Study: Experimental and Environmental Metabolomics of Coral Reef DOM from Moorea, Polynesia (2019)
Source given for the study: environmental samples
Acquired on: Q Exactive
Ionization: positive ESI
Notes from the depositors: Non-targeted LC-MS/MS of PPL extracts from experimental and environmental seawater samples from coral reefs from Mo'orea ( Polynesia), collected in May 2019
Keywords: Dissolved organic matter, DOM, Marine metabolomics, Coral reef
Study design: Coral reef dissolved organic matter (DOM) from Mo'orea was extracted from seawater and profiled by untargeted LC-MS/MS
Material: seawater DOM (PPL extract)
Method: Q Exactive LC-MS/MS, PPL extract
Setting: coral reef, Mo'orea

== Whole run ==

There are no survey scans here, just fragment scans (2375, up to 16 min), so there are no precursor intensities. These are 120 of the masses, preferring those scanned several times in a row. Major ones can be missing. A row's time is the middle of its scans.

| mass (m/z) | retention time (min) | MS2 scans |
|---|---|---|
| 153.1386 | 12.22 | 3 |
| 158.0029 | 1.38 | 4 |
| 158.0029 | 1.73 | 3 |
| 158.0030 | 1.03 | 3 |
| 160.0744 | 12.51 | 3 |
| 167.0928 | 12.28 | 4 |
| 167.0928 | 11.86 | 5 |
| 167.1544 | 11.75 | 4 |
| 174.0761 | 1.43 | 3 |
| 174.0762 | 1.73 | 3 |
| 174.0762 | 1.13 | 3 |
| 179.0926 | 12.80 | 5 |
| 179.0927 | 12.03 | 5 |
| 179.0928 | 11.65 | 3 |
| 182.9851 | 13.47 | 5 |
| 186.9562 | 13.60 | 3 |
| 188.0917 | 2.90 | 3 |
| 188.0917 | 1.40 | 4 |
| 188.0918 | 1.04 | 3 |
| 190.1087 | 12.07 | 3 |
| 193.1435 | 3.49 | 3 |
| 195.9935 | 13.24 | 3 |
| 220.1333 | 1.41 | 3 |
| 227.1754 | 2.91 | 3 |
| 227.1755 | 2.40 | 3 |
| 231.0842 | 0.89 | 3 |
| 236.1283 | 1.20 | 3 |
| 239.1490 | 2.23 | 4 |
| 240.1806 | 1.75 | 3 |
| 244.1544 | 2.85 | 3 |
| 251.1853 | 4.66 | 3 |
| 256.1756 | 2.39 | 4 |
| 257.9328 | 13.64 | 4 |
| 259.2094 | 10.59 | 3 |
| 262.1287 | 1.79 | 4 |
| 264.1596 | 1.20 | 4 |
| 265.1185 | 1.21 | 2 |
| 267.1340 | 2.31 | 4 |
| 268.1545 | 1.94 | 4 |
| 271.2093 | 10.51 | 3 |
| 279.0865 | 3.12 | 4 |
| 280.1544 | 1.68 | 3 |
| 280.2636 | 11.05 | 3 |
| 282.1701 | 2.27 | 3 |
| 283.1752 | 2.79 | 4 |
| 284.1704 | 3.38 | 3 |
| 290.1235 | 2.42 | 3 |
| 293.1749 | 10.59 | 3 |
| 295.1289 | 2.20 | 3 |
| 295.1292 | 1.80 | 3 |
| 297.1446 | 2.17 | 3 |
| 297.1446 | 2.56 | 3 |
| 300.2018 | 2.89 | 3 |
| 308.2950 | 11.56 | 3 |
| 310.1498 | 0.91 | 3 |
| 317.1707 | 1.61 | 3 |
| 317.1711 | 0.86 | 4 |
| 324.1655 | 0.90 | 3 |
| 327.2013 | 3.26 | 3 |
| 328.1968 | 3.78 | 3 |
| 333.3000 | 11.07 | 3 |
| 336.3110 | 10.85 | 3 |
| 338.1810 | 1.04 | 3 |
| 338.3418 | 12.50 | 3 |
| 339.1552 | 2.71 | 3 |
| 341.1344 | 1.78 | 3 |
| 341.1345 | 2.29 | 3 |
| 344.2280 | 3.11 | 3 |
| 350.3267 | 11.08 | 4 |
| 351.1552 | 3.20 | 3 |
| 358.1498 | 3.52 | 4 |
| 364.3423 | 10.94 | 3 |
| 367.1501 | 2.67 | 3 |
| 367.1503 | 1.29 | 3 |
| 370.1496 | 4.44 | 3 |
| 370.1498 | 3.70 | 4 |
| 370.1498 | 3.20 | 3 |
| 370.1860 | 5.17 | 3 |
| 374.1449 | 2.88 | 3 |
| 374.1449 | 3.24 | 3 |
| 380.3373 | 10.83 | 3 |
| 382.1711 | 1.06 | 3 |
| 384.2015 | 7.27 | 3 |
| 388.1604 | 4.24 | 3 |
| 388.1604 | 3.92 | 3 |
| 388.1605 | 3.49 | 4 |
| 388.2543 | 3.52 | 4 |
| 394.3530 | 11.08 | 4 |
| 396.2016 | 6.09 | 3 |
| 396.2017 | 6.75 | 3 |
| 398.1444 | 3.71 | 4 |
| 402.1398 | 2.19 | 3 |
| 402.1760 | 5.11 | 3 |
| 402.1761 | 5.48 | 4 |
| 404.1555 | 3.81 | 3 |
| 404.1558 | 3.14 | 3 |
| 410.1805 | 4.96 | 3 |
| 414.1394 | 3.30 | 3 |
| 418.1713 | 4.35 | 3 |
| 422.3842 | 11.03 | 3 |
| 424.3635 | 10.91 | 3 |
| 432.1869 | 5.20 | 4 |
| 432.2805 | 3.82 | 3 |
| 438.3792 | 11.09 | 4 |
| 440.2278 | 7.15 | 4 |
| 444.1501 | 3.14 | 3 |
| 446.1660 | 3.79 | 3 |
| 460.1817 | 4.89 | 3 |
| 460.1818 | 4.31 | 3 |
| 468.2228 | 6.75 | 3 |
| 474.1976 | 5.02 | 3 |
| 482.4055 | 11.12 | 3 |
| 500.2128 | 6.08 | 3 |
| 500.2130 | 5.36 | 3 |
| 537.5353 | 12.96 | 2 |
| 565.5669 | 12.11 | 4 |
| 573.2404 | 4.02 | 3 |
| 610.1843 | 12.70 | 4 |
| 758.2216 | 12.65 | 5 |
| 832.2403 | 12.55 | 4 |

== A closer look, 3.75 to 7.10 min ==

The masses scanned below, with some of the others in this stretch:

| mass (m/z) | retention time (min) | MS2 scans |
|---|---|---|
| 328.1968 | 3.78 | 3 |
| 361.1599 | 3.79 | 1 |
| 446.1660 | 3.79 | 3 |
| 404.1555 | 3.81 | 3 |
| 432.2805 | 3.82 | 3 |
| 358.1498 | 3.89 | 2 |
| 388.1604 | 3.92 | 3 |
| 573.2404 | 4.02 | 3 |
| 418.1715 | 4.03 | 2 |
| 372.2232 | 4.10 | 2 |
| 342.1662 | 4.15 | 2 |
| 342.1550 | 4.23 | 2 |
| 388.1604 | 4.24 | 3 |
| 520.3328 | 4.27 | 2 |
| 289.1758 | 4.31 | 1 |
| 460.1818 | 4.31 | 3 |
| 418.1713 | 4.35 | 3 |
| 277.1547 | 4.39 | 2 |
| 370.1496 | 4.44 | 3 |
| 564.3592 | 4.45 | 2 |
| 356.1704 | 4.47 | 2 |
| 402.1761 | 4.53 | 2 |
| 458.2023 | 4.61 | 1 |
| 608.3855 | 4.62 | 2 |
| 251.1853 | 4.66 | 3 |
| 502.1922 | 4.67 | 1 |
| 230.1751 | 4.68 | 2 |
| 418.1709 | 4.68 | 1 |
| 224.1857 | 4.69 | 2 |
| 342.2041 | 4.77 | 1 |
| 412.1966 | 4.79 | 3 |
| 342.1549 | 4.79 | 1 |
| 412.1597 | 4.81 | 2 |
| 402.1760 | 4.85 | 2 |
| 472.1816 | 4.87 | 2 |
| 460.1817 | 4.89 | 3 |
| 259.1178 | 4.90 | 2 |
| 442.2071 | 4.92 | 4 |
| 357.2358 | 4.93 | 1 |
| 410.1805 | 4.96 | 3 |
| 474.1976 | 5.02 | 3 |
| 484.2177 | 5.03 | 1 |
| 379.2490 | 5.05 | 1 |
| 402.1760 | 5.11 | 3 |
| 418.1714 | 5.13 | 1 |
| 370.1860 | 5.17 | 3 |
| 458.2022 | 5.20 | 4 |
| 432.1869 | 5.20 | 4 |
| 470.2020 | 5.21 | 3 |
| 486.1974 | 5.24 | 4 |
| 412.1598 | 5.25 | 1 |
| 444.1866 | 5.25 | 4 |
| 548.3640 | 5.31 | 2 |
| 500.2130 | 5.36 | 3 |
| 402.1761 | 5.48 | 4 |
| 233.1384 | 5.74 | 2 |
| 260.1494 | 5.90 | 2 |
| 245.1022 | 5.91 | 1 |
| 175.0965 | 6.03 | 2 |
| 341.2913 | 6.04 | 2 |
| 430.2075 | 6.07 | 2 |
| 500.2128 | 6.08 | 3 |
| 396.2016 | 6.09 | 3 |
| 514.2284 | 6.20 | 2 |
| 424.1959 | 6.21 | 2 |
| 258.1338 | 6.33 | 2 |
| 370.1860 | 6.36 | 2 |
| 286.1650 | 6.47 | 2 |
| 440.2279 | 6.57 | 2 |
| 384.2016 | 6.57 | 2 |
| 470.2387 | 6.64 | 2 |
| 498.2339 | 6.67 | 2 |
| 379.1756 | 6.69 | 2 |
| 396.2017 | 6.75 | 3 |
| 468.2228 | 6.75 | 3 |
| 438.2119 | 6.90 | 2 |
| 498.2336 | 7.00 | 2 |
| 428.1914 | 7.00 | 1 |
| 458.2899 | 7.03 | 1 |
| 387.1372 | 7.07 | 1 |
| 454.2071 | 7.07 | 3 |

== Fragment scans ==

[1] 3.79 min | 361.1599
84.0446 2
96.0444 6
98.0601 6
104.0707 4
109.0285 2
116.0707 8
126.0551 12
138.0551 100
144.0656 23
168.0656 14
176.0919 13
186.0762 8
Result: Best ion formula, uncertain: C15H25N2O8+. Confidence 0.62.
Annotated peaks: 96.0444 = C5H6NO+ | 98.0601 = C5H8NO+ | 116.0707 = C5H10NO2+ | 126.0551 = C6H8NO2+ | 138.0551 = C7H8NO2+ | 144.0656 = C6H10NO3+ | 168.0656 = C8H10NO3+ | 176.0919 = C7H14NO4+ | 186.0762 = C8H12NO4+
Ranked candidates: 0.09 COC(=O)C(C)NC(=O)C(C)OC1C(O)C2COC(O2)C1NC(C)=O as [M+H]+ (in silico) | 0.04 COC(=O)C(C)NC(=O)C(C)OC1C(O)C(CO)OC(O)C1NC(C)=O as [M+H-H2O]+ (in silico) | 0.87 other

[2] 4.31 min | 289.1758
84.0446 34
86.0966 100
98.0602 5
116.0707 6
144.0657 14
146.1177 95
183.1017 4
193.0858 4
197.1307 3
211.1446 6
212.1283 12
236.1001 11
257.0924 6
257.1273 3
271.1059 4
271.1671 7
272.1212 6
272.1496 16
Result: Likely formula C13H24N2O5 ([M+H]+, ion C13H25N2O5+). Confidence 0.96. Likely class: Carboxylic acids and derivatives.
Annotated peaks: 84.0446 = C4H6NO+ | 86.0966 = C5H12N+ | 98.0602 = C5H8NO+ | 116.0707 = C5H10NO2+ | 144.0657 = C6H10NO3+ | 146.1177 = C7H16NO2+ | 183.1017 = C10H15O3+ | 193.0858 = C11H13O3+ | 211.1446 = C11H19N2O2+ | 212.1283 = C11H18NO3+ | 272.1496 = C13H22NO5+
Ranked candidates for C13H24N2O5 [M+H]+: 0.13 COC(=O)C(N)CCC(=O)NC(CC(C)C)C(=O)OC (in silico) | 0.87 other

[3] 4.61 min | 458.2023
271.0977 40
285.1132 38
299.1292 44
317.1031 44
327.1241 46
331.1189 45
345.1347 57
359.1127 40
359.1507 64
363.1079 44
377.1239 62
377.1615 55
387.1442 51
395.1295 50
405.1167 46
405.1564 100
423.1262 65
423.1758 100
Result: Likely formula C21H28O10 ([M+NH4]+, ion C21H32NO10+).

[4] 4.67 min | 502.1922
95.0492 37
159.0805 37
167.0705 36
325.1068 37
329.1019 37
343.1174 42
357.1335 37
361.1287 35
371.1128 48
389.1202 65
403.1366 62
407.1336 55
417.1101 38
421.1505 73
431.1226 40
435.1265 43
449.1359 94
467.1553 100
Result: Likely formula C22H28O12 ([M+NH4]+, ion C22H32NO12+). Confidence 0.96.
Annotated peaks: 95.0492 = C6H7O+ | 159.0805 = C11H11O+ | 167.0705 = C9H11O3+ | 325.1068 = C19H17O5+ | 343.1174 = C19H19O6+ | 357.1335 = C20H21O6+ | 361.1287 = C19H21O7+ | 371.1128 = C20H19O7+ | 407.1336 = C20H23O9+ | 421.1505 = C21H25O9+ | 467.1553 = C22H27O11+
Ranked candidates for C22H28O12 [M+NH4]+: 0.24 COC(=O)C12OCC34C(CC(C(C)=O)C(C)(CC(=O)O)C3C(O)C1O)OC(=O)C(OC(C)=O)C24 | 0.76 other

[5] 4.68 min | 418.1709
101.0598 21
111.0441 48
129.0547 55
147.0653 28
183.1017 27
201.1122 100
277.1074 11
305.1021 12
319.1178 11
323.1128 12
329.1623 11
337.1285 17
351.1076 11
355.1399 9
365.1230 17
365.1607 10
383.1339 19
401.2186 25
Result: Likely formula C18H24O10 ([M+NH4]+, ion C18H28NO10+). A better scan would help confirm this. Confidence 0.83.
Annotated peaks: 101.0598 = C5H9O2+ | 111.0441 = C6H7O2+ | 129.0547 = C6H9O3+ | 147.0653 = C6H11O4+ | 183.1017 = C10H15O3+ | 201.1122 = C10H17O4+ | 277.1074 = C15H17O5+ | 305.1021 = C16H17O6+ | 319.1178 = C17H19O6+ | 323.1128 = C16H19O7+ | 337.1285 = C17H21O7+ | 351.1076 = C17H19O8+ | 355.1399 = C17H23O8+ | 365.1230 = C18H21O8+ | 383.1339 = C18H23O9+

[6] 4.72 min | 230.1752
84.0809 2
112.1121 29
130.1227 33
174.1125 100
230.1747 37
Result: Likely Icaridin, CCC(C)OC(=O)N1CCCCC1CCO (C12H23NO3, [M+H]+). Confidence 0.81. Likely class: Piperidines.
Annotated peaks: 112.1121 = C7H14N+ | 130.1227 = C7H16NO+ | 174.1125 = C8H16NO3+ | 230.1747 = C12H24NO3+ (precursor)
Ranked candidates for C12H23NO3 [M+H]+: 0.81 Icaridin, CCC(C)OC(=O)N1CCCCC1CCO | 0.19 other

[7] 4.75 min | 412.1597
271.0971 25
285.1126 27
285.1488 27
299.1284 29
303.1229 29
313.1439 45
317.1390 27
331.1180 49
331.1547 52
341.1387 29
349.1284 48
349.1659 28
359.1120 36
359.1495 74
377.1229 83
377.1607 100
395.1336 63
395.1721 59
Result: Likely formula C19H22O9 ([M+NH4]+, ion C19H26NO9+). Confidence 0.89.
Annotated peaks: 271.0971 = C16H15O4+ | 285.1126 = C17H17O4+ | 285.1488 = C18H21O3+ | 299.1284 = C18H19O4+ | 303.1229 = C17H19O5+ | 317.1390 = C18H21O5+ | 331.1180 = C18H19O6+ | 349.1284 = C18H21O7+ | 359.1120 = C19H19O7+ | 377.1229 = C19H21O8+ | 395.1336 = C19H23O9+

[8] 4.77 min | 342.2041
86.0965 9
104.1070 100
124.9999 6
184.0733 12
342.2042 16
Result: Likely formula C14H32NO6P ([M+H]+, ion C14H33NO6P+). Confidence 0.81. Likely class: Glycerophospholipids.
Annotated peaks: 86.0965 = C5H12N+ | 104.1070 = C5H14NO+ | 124.9999 = C2H6O4P+ | 184.0733 = C5H15NO4P+ | 342.2042 = C14H33NO6P+ (precursor)
Ranked candidates: 0.14 CCCCCCOCC(O)COP(=O)([O-])OCC[N+](C)(C)C as [M+H]+ (in silico) | 0.05 CCCOCC(COP(=O)(O)OCC[N+](C)(C)C)OCCC as [M+H]+ | 0.03 CCCCCCOC(CO)COP(=O)([O-])OCC[N+](C)(C)C as [M+H]+ (in silico) | 0.78 other

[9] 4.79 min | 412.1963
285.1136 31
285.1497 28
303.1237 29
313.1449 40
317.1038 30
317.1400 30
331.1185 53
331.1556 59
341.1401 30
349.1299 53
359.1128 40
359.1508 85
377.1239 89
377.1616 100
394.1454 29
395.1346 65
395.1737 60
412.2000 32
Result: Likely formula C20H26O8 ([M+NH4]+, ion C20H30NO8+).

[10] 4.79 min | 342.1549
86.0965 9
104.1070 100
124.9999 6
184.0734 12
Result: Composition C16H24NO7+; not identified further. A better scan would help confirm this. Confidence 0.96.

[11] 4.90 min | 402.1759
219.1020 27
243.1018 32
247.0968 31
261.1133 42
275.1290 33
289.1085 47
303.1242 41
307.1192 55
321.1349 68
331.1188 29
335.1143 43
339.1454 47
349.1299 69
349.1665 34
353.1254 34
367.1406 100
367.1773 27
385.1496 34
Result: Likely formula C18H24O9 ([M+NH4]+, ion C18H28NO9+).

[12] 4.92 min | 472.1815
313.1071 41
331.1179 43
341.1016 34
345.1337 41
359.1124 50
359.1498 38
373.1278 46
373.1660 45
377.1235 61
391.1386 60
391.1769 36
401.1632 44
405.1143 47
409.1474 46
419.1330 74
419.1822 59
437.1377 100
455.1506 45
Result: Likely formula C21H26O11 ([M+NH4]+, ion C21H30NO11+). Confidence 0.98.
Annotated peaks: 313.1071 = C18H17O5+ | 331.1179 = C18H19O6+ | 341.1016 = C19H17O6+ | 345.1337 = C19H21O6+ | 359.1124 = C19H19O7+ | 359.1498 = C20H23O6+ | 373.1278 = C20H21O7+ | 377.1235 = C19H21O8+ | 391.1386 = C20H23O8+ | 419.1330 = C21H23O9+

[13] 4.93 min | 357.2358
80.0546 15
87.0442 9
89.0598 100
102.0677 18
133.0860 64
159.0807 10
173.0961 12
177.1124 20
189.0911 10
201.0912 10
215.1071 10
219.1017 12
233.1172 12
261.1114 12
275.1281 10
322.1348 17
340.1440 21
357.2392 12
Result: Low-mass fragments fit 133.0860 C6H13O3+, 89.0598 C4H9O2+, 87.0442 C4H7O2+.

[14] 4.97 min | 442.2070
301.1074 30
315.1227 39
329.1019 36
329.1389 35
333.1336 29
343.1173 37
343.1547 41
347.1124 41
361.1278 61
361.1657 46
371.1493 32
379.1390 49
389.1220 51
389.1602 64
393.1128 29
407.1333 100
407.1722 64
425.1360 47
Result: Likely formula C21H28O9 ([M+NH4]+, ion C21H32NO9+). Confidence 0.91.
Annotated peaks: 315.1227 = C18H19O5+ | 329.1019 = C18H17O6+ | 329.1389 = C19H21O5+ | 333.1336 = C18H21O6+ | 343.1173 = C19H19O6+ | 343.1547 = C20H23O5+ | 347.1124 = C18H19O7+ | 361.1278 = C19H21O7+ | 361.1657 = C20H25O6+ | 371.1493 = C21H23O6+ | 379.1390 = C19H23O8+ | 389.1602 = C21H25O7+

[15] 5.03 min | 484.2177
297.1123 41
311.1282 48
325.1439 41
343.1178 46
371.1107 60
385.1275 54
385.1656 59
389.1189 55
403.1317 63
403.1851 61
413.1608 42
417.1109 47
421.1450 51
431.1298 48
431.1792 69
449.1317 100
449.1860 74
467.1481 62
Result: Composition C23H34NO10+; not identified further.

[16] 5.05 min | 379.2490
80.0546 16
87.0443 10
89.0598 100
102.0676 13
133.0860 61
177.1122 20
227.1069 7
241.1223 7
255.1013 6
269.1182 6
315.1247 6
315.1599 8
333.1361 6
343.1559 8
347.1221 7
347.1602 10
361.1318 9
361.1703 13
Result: Best ion formula, uncertain: C22H35O5+. Confidence 0.76.
Annotated peaks: 87.0443 = C4H7O2+

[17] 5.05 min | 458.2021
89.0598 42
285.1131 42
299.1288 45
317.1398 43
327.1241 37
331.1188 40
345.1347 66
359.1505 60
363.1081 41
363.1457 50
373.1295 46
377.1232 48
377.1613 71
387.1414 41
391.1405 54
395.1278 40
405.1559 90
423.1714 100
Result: Likely formula C21H28O10 ([M+NH4]+, ion C21H32NO10+).

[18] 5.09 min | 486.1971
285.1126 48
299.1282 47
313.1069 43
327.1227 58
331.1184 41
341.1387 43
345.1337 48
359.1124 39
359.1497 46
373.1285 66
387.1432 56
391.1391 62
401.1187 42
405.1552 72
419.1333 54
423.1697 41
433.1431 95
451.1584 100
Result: Likely formula C22H28O11 ([M+NH4]+, ion C22H32NO11+). Confidence 0.97.
Annotated peaks: 327.1227 = C19H19O5+ | 341.1387 = C20H21O5+ | 345.1337 = C19H21O6+ | 359.1124 = C19H19O7+ | 359.1497 = C20H23O6+ | 373.1285 = C20H21O7+ | 387.1432 = C21H23O7+ | 391.1391 = C20H23O8+ | 405.1552 = C21H25O8+ | 419.1333 = C21H23O9+

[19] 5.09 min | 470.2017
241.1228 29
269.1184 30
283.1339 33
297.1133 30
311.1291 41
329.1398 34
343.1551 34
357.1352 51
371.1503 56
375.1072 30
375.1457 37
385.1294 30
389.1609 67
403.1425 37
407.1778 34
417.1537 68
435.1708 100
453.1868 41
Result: Composition C22H32NO10+; not identified further.

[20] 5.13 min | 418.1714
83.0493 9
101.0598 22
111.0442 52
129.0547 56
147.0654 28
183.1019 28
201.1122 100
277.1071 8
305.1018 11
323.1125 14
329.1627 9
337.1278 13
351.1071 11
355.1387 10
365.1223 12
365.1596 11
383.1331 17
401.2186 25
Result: Likely formula C18H24O10 ([M+NH4]+, ion C18H28NO10+). A better scan would help confirm this. Confidence 0.83.
Annotated peaks: 83.0493 = C5H7O+ | 101.0598 = C5H9O2+ | 111.0442 = C6H7O2+ | 129.0547 = C6H9O3+ | 147.0654 = C6H11O4+ | 183.1019 = C10H15O3+ | 201.1122 = C10H17O4+ | 277.1071 = C15H17O5+ | 305.1018 = C16H17O6+ | 323.1125 = C16H19O7+ | 337.1278 = C17H21O7+ | 351.1071 = C17H19O8+ | 355.1387 = C17H23O8+ | 365.1223 = C18H21O8+ | 383.1331 = C18H23O9+

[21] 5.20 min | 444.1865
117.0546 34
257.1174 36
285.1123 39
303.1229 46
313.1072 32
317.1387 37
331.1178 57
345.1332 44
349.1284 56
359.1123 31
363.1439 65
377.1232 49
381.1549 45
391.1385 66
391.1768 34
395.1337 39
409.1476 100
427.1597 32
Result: Likely formula C20H26O10 ([M+NH4]+, ion C20H30NO10+). Confidence 0.98.
Annotated peaks: 117.0546 = C5H9O3+ | 285.1123 = C17H17O4+ | 303.1229 = C17H19O5+ | 313.1072 = C18H17O5+ | 317.1387 = C18H21O5+ | 331.1178 = C18H19O6+ | 345.1332 = C19H21O6+ | 349.1284 = C18H21O7+ | 359.1123 = C19H19O7+ | 363.1439 = C19H23O7+ | 377.1232 = C19H21O8+ | 381.1549 = C19H25O8+ | 391.1385 = C20H23O8+ | 395.1337 = C19H23O9+ | 427.1597 = C20H27O10+

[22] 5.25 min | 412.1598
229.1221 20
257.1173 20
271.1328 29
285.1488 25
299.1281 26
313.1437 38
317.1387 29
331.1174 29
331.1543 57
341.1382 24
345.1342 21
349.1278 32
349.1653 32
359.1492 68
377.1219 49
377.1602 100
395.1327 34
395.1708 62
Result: Likely formula C19H22O9 ([M+NH4]+, ion C19H26NO9+). Confidence 0.87.
Annotated peaks: 229.1221 = C15H17O2+ | 257.1173 = C16H17O3+ | 271.1328 = C17H19O3+ | 285.1488 = C18H21O3+ | 299.1281 = C18H19O4+ | 317.1387 = C18H21O5+ | 331.1174 = C18H19O6+ | 349.1278 = C18H21O7+

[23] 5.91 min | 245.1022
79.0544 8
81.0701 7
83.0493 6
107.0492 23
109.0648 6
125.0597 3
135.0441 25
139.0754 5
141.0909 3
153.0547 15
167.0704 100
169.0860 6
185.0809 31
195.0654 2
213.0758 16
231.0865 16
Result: Likely formula C11H16O6 ([M+H]+, ion C11H17O6+). Confidence 0.96.
Annotated peaks: 79.0544 = C6H7+ | 81.0701 = C6H9+ | 83.0493 = C5H7O+ | 107.0492 = C7H7O+ | 109.0648 = C7H9O+ | 135.0441 = C8H7O2+ | 139.0754 = C8H11O2+ | 153.0547 = C8H9O3+ | 167.0704 = C9H11O3+ | 169.0860 = C9H13O3+ | 185.0809 = C9H13O4+ | 213.0758 = C10H13O5+ | 231.0865 = C10H15O6+
Ranked candidates for C11H16O6 [M+H]+: 0.08 tensyuic acid A, C=C(C(=O)O)C(CCCC(=O)OC)C(=O)OC | 0.04 4,4-bis(methoxycarbonyl)cyclohexane-1-carboxylic acid, COC(=O)C1(C(=O)OC)CCC(C(=O)O)CC1 | 0.88 other

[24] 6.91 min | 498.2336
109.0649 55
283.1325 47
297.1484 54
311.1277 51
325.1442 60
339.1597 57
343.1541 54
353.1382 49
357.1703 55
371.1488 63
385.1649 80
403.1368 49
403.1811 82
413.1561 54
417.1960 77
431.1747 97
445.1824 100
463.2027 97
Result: Likely formula C24H32O10 ([M+NH4]+, ion C24H36NO10+).

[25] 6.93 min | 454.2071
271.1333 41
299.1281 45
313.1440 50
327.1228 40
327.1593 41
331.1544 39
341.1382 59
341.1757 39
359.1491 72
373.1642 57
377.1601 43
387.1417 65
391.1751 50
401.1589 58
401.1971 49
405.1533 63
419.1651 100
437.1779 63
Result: Composition C22H32NO9+; not identified further. Confidence 1.00.
Annotated peaks: 271.1333 = C17H19O3+ | 313.1440 = C19H21O4+ | 327.1228 = C19H19O5+ | 327.1593 = C20H23O4+ | 331.1544 = C19H23O5+ | 341.1382 = C20H21O5+ | 341.1757 = C21H25O4+ | 359.1491 = C20H23O6+ | 373.1642 = C21H25O6+ | 377.1601 = C20H25O7+ | 391.1751 = C21H27O7+ | 401.1589 = C22H25O7+

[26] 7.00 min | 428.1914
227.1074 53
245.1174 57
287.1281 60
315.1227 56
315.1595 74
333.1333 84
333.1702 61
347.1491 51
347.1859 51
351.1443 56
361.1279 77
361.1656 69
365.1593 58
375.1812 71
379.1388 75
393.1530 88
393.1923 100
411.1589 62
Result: Likely formula C20H26O9 ([M+NH4]+, ion C20H30NO9+). Confidence 0.97.
Annotated peaks: 227.1074 = C15H15O2+ | 245.1174 = C15H17O3+ | 287.1281 = C17H19O4+ | 315.1227 = C18H19O5+ | 315.1595 = C19H23O4+ | 333.1333 = C18H21O6+ | 333.1702 = C19H25O5+ | 347.1491 = C19H23O6+ | 351.1443 = C18H23O7+ | 361.1279 = C19H21O7+ | 365.1593 = C19H25O7+ | 379.1388 = C19H23O8+

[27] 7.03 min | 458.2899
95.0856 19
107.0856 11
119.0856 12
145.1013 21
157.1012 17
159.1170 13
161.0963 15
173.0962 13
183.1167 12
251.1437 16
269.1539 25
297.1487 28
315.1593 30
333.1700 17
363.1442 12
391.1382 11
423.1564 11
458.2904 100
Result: Composition C27H40NO5+; not identified further. A better scan would help confirm this. Confidence 0.95.
Annotated peaks: 95.0856 = C7H11+ | 107.0856 = C8H11+ | 119.0856 = C9H11+ | 145.1013 = C11H13+ | 157.1012 = C12H13+ | 159.1170 = C12H15+ | 161.0963 = C11H13O+ | 173.0962 = C12H13O+ | 183.1167 = C14H15+ | 251.1437 = C18H19O+ | 269.1539 = C18H21O2+ | 297.1487 = C19H21O3+ | 315.1593 = C19H23O4+ | 333.1700 = C19H25O5+ | 458.2904 = C27H40NO5+ (precursor)

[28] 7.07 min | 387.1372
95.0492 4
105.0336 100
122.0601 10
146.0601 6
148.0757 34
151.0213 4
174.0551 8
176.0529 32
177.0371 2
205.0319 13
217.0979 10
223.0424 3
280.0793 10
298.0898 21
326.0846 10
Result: Likely formula C20H22N2O4S ([M+H]+, ion C20H23N2O4S+). Confidence 0.90.
Annotated peaks: 105.0336 = C7H5O+ | 122.0601 = C7H8NO+ | 146.0601 = C9H8NO+ | 148.0757 = C9H10NO+ | 174.0551 = C10H8NO2+ | 176.0529 = C10H10NS+ | 205.0319 = C11H9O2S+ | 217.0979 = C12H13N2O2+ | 280.0793 = C17H14NOS+ | 298.0898 = C17H16NO2S+ | 326.0846 = C18H16NO3S+

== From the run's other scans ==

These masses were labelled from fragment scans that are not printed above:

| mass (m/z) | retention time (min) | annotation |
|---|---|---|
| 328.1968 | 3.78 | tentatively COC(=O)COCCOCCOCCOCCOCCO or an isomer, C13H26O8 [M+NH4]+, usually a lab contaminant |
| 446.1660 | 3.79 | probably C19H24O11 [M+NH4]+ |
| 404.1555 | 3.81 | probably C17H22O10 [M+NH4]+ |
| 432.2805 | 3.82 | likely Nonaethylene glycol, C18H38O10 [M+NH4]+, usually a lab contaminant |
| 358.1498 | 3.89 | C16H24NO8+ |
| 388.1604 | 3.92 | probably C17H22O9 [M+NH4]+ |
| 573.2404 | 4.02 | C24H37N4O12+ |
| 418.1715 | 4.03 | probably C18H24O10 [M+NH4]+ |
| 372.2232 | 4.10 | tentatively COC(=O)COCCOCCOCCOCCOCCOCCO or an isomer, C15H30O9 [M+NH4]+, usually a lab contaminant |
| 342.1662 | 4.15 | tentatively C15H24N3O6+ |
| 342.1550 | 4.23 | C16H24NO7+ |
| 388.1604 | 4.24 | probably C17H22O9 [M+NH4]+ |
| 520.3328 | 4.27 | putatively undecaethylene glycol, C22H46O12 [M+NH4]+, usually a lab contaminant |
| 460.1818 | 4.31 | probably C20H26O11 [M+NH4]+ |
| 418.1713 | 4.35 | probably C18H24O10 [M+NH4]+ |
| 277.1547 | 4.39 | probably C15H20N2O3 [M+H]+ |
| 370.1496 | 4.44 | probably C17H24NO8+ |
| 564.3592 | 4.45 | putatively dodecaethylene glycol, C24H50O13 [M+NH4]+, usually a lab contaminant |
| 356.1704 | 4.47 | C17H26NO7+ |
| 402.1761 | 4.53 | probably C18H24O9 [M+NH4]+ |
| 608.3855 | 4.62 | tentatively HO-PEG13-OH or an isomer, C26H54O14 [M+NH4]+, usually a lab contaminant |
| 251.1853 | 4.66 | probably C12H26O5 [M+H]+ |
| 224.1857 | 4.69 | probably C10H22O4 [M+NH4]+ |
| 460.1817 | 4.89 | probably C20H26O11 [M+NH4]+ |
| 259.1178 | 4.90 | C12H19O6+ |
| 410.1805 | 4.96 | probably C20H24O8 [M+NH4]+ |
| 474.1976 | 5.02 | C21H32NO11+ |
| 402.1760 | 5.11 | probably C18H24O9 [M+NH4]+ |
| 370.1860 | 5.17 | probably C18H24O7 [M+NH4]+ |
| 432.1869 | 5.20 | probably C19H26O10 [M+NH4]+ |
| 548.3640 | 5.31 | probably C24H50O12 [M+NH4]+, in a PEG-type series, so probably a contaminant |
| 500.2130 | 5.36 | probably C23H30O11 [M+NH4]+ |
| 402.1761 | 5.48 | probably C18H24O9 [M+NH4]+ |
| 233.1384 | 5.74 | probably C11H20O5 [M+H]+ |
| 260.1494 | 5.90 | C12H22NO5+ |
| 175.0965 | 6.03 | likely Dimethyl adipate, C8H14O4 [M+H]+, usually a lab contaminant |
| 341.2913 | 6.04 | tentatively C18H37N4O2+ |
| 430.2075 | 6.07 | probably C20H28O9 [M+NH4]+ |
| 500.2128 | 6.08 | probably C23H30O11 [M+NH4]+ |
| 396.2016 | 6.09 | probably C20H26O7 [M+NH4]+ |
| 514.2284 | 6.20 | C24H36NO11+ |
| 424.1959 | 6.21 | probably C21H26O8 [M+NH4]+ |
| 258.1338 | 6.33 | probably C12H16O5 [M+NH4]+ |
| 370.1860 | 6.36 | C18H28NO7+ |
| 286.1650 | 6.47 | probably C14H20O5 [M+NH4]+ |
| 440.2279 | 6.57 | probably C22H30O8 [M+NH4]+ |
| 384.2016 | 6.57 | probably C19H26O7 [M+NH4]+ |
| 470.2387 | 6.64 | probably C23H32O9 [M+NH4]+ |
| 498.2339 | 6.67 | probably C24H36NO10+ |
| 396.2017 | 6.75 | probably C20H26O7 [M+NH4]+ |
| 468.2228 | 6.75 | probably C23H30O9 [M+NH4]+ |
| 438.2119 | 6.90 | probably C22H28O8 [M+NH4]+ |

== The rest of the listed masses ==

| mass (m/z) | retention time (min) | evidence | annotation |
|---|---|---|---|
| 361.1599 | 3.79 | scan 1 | tentatively C15H25N2O8+ |
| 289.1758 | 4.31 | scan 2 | probably C13H24N2O5 [M+H]+ |
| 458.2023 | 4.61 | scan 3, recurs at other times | probably C21H28O10 [M+NH4]+ (perhaps background, or a peak's tail) |
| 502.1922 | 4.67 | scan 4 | probably C22H28O12 [M+NH4]+ |
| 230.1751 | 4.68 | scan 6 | likely Icaridin, C12H23NO3 [M+H]+ |
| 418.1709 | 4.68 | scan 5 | probably C18H24O10 [M+NH4]+ |
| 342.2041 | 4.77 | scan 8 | probably C14H32NO6P [M+H]+ |
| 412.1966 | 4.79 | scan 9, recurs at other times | probably C20H26O8 [M+NH4]+ (perhaps background, or a peak's tail) |
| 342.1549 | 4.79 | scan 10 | probably C16H24NO7+ |
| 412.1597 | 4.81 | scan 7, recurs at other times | probably C19H22O9 [M+NH4]+ (perhaps background, or a peak's tail) |
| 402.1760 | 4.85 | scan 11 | probably C18H24O9 [M+NH4]+ |
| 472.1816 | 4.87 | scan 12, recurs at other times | probably C21H26O11 [M+NH4]+ (perhaps background, or a peak's tail) |
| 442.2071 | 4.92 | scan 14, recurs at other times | probably C21H28O9 [M+NH4]+ (perhaps background, or a peak's tail) |
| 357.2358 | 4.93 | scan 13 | unassigned |
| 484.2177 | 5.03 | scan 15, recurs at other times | probably C23H34NO10+ (perhaps background, or a peak's tail) |
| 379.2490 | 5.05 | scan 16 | tentatively C22H35O5+ |
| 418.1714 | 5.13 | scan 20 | probably C18H24O10 [M+NH4]+ |
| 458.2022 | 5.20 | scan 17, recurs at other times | probably C21H28O10 [M+NH4]+ (perhaps background, or a peak's tail) |
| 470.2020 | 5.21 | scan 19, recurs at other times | probably C22H32NO10+ (perhaps background, or a peak's tail) |
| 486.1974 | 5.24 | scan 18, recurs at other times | probably C22H28O11 [M+NH4]+ (perhaps background, or a peak's tail) |
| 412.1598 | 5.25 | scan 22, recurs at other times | probably C19H22O9 [M+NH4]+ (perhaps background, or a peak's tail) |
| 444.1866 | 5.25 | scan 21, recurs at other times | probably C20H26O10 [M+NH4]+ (perhaps background, or a peak's tail) |
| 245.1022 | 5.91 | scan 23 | probably C11H16O6 [M+H]+ |
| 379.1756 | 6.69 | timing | probably [M+H]+ of the molecule that gives 396.2017 (C20H26O7) |
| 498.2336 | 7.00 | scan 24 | probably C24H32O10 [M+NH4]+ |
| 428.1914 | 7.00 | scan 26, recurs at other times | probably C20H26O9 [M+NH4]+ (perhaps background, or a peak's tail) |
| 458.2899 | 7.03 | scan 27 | probably C27H40NO5+ |
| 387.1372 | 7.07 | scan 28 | probably C20H22N2O4S [M+H]+ |
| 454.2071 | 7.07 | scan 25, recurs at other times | C22H32NO9+ (perhaps background, or a peak's tail) |

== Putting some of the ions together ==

- At 6.75 min, 2 masses probably come from one molecule, C20H26O7: 396.2017 [M+NH4]+ and 379.1756 [M+H]+.